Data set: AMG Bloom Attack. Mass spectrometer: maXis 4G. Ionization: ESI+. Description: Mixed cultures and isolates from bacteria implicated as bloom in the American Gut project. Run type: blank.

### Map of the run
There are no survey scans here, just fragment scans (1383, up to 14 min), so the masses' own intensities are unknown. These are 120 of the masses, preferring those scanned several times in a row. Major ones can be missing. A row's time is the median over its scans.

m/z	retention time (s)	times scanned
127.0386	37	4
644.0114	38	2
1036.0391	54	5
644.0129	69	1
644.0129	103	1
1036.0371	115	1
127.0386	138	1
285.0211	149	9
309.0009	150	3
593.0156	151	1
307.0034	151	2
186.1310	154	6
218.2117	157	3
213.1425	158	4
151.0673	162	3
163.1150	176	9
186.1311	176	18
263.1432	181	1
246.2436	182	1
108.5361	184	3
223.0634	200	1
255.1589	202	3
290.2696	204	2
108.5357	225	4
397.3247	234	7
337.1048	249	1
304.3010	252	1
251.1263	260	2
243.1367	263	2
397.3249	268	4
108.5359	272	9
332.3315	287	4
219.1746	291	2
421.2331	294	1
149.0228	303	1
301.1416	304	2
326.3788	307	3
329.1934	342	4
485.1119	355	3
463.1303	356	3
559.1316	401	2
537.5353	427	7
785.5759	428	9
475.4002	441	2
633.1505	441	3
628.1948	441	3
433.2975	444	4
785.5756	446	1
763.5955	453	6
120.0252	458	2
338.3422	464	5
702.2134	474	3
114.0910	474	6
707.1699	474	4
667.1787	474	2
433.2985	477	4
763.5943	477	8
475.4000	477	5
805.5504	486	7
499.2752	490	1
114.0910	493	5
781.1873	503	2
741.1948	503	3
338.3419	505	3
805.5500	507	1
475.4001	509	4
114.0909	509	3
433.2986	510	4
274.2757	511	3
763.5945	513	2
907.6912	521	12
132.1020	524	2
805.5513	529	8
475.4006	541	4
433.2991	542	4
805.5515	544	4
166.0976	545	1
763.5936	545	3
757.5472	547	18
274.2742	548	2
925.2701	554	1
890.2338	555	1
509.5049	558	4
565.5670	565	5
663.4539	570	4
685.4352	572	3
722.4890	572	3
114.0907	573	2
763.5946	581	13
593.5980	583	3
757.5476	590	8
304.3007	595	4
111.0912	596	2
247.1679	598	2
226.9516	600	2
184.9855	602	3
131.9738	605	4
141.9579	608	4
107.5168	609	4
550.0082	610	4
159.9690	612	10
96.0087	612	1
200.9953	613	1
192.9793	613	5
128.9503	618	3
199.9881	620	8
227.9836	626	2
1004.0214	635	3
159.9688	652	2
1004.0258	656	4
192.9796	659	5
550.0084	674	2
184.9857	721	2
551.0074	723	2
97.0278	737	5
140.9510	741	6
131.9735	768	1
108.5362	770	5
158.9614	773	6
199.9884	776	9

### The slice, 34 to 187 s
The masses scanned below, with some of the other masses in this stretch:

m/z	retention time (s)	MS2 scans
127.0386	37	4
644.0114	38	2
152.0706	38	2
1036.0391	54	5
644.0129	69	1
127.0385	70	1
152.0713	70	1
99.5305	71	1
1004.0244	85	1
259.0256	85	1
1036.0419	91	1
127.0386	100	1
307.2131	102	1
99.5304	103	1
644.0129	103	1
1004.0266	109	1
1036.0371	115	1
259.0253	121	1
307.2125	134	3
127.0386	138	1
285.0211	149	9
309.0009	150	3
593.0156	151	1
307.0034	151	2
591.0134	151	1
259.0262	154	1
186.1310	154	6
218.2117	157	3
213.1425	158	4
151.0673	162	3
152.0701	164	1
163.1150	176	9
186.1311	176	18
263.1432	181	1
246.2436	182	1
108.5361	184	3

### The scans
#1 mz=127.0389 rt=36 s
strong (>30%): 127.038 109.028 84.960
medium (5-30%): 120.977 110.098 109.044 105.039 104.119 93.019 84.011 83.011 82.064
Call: Tentative composition C6H7O3+.

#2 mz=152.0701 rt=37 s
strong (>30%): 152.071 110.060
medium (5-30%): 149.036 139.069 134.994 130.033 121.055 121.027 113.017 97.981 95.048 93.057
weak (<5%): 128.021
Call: Ion C8H10NO2+, likely [M+H]+ of C8H9NO2; structure open.

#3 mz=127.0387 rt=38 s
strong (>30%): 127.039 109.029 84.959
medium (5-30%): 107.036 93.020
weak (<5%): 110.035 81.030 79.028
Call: Composition C6H7O3+; not identified further. This scan alone may not settle the call.

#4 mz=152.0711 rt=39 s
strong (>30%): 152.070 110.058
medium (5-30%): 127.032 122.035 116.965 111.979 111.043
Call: Tentatively Acetaminophen, CC(=O)Nc1ccc(O)cc1 (C8H9NO2, [M+H]+). Confidence 0.53.
Annotated peaks: 110.058 = C6H8NO+ (C2H2O lost) | 111.043 = C6H7O2+ (C2H3N lost) | 152.070 = C8H10NO2+ precursor
Ranked candidates for C8H9NO2 [M+H]+: Acetaminophen, CC(=O)Nc1ccc(O)cc1 0.53 | 3-Acetamidophenol, CC(=O)Nc1cccc(O)c1 0.24 | N-[(E)-2-(furan-3-yl)ethenyl]acetamide, CC(=O)NC=Cc1ccoc1 0.07 | not listed 0.16

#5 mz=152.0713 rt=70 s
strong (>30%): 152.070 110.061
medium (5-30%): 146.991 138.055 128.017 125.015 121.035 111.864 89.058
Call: Ion C8H10NO2+, likely [M+H]+ of C8H9NO2; structure open.

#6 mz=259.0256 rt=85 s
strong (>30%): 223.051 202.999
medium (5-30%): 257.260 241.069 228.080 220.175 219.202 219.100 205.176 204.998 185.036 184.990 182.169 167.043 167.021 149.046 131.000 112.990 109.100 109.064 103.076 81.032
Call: Tentative formulas, best first: C13H8ClN2O2+ 0.15. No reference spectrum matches.

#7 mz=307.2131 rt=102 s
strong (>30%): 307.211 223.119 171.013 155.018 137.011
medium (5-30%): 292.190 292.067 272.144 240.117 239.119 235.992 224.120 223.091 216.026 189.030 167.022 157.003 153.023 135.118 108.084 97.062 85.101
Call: No confident formula. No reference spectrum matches.

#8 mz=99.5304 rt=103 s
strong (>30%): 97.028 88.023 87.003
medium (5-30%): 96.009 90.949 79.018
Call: No confident formula. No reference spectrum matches.

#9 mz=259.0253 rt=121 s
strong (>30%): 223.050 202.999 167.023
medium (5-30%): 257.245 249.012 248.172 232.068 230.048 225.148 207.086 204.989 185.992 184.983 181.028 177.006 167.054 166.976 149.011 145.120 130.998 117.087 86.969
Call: Tentative formulas, best first: C13H8ClN2O2+ 0.08. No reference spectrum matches.

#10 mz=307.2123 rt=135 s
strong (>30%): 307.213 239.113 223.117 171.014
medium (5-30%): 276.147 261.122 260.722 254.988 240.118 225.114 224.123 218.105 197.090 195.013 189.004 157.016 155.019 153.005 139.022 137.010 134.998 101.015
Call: No confident formula. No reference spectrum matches.

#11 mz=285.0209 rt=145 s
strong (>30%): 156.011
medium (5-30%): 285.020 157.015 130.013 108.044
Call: Likely Sulfachloropyridazine, Nc1ccc(S(=O)(=O)Nc2ccc(Cl)nn2)cc1 (C10H9ClN4O2S, [M+H]+). Confidence 0.88.
Annotated peaks: 108.044 = C6H6NO+ | 156.011 = C6H6NO2S+ (piece *S(=O)(=O)c1ccc(N)cc1) | 285.020 = C10H10ClN4O2S+ precursor
Ranked candidates for C10H9ClN4O2S [M+H]+: Sulfachloropyridazine, Nc1ccc(S(=O)(=O)Nc2ccc(Cl)nn2)cc1 0.88 | Sulfaclozine, Nc1ccc(S(=O)(=O)Nc2cncc(Cl)n2)cc1 0.04 | not listed 0.08

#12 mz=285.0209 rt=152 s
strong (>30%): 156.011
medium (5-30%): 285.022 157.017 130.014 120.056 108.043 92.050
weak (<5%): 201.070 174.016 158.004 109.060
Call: Likely Sulfachloropyridazine, Nc1ccc(S(=O)(=O)Nc2ccc(Cl)nn2)cc1 (C10H9ClN4O2S, [M+H]+). Confidence 0.86.
Annotated peaks: 92.050 = C6H6N+ (piece *c1ccc(N)cc1) | 108.043 = C6H6NO+ | 120.056 = C6H6N3+ | 156.011 = C6H6NO2S+ (piece *S(=O)(=O)c1ccc(N)cc1) | 285.022 = C10H10ClN4O2S+ precursor
Ranked candidates for C10H9ClN4O2S [M+H]+: Sulfachloropyridazine, Nc1ccc(S(=O)(=O)Nc2ccc(Cl)nn2)cc1 0.86 | Sulfaclozine, Nc1ccc(S(=O)(=O)Nc2cncc(Cl)n2)cc1 0.04 | not listed 0.10

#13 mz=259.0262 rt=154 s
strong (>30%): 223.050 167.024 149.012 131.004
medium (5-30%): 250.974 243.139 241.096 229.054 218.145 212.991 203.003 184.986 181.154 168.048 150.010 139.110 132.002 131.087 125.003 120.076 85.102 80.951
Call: Reads as metal adduct ion. Confidence 0.63.

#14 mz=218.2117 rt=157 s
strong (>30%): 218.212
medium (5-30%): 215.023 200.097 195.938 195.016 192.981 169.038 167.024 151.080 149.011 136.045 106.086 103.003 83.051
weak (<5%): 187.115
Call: Tentative composition C12H28NO2+. This scan alone may not settle the call.

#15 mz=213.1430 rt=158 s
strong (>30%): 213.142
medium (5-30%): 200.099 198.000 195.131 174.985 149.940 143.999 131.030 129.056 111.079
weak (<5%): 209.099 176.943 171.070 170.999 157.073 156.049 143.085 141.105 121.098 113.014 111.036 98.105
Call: Precursor loses H2O to 195.131. No confident formula. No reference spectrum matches.

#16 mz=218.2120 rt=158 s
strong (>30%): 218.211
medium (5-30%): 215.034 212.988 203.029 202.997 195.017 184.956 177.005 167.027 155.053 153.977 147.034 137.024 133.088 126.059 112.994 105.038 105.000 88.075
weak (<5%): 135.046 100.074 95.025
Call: Tentative composition C12H28NO2+.

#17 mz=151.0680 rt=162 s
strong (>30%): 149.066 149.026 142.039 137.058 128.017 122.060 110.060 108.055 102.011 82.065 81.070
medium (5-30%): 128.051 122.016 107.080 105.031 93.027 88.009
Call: No confident formula. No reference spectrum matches.

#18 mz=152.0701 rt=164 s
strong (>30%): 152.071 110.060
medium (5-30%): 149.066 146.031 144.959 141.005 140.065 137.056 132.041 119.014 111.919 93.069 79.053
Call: Ion C8H10NO2+, likely [M+H]+ of C8H9NO2; structure open.

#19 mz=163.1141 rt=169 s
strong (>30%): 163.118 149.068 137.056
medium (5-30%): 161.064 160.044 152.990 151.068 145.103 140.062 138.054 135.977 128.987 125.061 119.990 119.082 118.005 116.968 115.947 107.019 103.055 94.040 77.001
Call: Precursor loses H2O to 145.103. No confident formula. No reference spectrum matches.

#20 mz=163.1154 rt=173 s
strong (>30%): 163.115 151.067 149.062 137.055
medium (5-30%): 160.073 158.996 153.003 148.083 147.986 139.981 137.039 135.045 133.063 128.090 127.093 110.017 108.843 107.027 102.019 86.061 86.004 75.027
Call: Precursor loses 2 H2O to 127.093. No confident formula. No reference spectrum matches.

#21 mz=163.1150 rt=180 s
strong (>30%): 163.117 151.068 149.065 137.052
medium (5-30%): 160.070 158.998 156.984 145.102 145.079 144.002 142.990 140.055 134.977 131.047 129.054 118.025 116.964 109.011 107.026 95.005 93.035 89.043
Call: No confident formula. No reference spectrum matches.

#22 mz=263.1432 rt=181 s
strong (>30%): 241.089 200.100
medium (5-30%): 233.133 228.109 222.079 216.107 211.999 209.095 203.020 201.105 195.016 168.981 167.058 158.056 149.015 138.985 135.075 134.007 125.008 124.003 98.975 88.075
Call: Precursor loses CH2O to 233.133. No confident formula. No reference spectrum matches.

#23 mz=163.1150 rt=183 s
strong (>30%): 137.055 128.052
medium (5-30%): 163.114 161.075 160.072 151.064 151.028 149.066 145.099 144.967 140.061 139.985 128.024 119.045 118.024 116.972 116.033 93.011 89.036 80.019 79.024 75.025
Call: Tentative composition C8H19OS+. The call may need more than this one scan. Some main peaks are unassigned, so the spectrum may be mixed.

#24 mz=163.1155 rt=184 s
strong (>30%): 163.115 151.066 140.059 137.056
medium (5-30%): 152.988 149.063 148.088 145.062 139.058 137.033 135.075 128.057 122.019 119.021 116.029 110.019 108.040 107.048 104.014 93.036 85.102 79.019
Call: Tentative composition C8H19OS+. The call may need more than this one scan. Some main peaks are unassigned, so the spectrum may be mixed.

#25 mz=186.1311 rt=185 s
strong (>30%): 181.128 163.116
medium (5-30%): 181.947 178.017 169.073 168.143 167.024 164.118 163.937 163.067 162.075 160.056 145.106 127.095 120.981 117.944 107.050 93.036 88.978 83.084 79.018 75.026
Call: No confident formula. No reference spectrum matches.

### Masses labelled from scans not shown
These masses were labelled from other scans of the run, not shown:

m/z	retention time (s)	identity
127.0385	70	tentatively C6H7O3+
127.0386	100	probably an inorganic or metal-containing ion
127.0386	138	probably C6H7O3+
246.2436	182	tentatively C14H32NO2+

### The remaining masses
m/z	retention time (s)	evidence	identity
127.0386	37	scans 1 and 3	tentatively C6H7O3+
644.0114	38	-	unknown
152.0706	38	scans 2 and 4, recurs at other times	tentatively Acetaminophen, C8H9NO2 [M+H]+ (perhaps background, or a peak's tail)
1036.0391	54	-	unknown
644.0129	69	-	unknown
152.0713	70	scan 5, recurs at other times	probably C8H9NO2 [M+H]+ (perhaps background, or a peak's tail)
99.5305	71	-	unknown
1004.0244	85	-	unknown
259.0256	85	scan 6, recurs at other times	unknown (perhaps background, or a peak's tail)
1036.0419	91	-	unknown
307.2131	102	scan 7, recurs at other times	unknown (perhaps background, or a peak's tail)
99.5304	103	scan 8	unknown
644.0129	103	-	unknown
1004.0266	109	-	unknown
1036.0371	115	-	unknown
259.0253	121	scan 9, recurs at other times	unknown (perhaps background, or a peak's tail)
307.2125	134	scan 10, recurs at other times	unknown (perhaps background, or a peak's tail)
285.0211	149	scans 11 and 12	likely Sulfachloropyridazine, C10H9ClN4O2S [M+H]+, often an added standard
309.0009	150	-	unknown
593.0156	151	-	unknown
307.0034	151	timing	probably [M+Na]+ of the molecule that gives 285.0211 (likely Sulfachloropyridazine), often an added standard
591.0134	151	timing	probably [2M+Na]+ of the molecule that gives 285.0211 (likely Sulfachloropyridazine), often an added standard
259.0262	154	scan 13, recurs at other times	probably a metal adduct ion (perhaps background, or a peak's tail)
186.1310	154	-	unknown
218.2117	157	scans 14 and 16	tentatively C12H28NO2+
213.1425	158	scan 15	unknown
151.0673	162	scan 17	unknown
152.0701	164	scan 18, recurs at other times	probably C8H9NO2 [M+H]+ (perhaps background, or a peak's tail)
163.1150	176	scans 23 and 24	tentatively C8H19OS+ (the spectrum may be mixed)
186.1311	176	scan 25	unknown
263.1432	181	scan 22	unknown
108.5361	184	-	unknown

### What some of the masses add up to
- At 149 s, 3 masses probably come from one molecule, likely Sulfachloropyridazine (C10H9ClN4O2S), often an added standard: 285.0211 [M+H]+, 307.0034 [M+Na]+ and 591.0134 [2M+Na]+.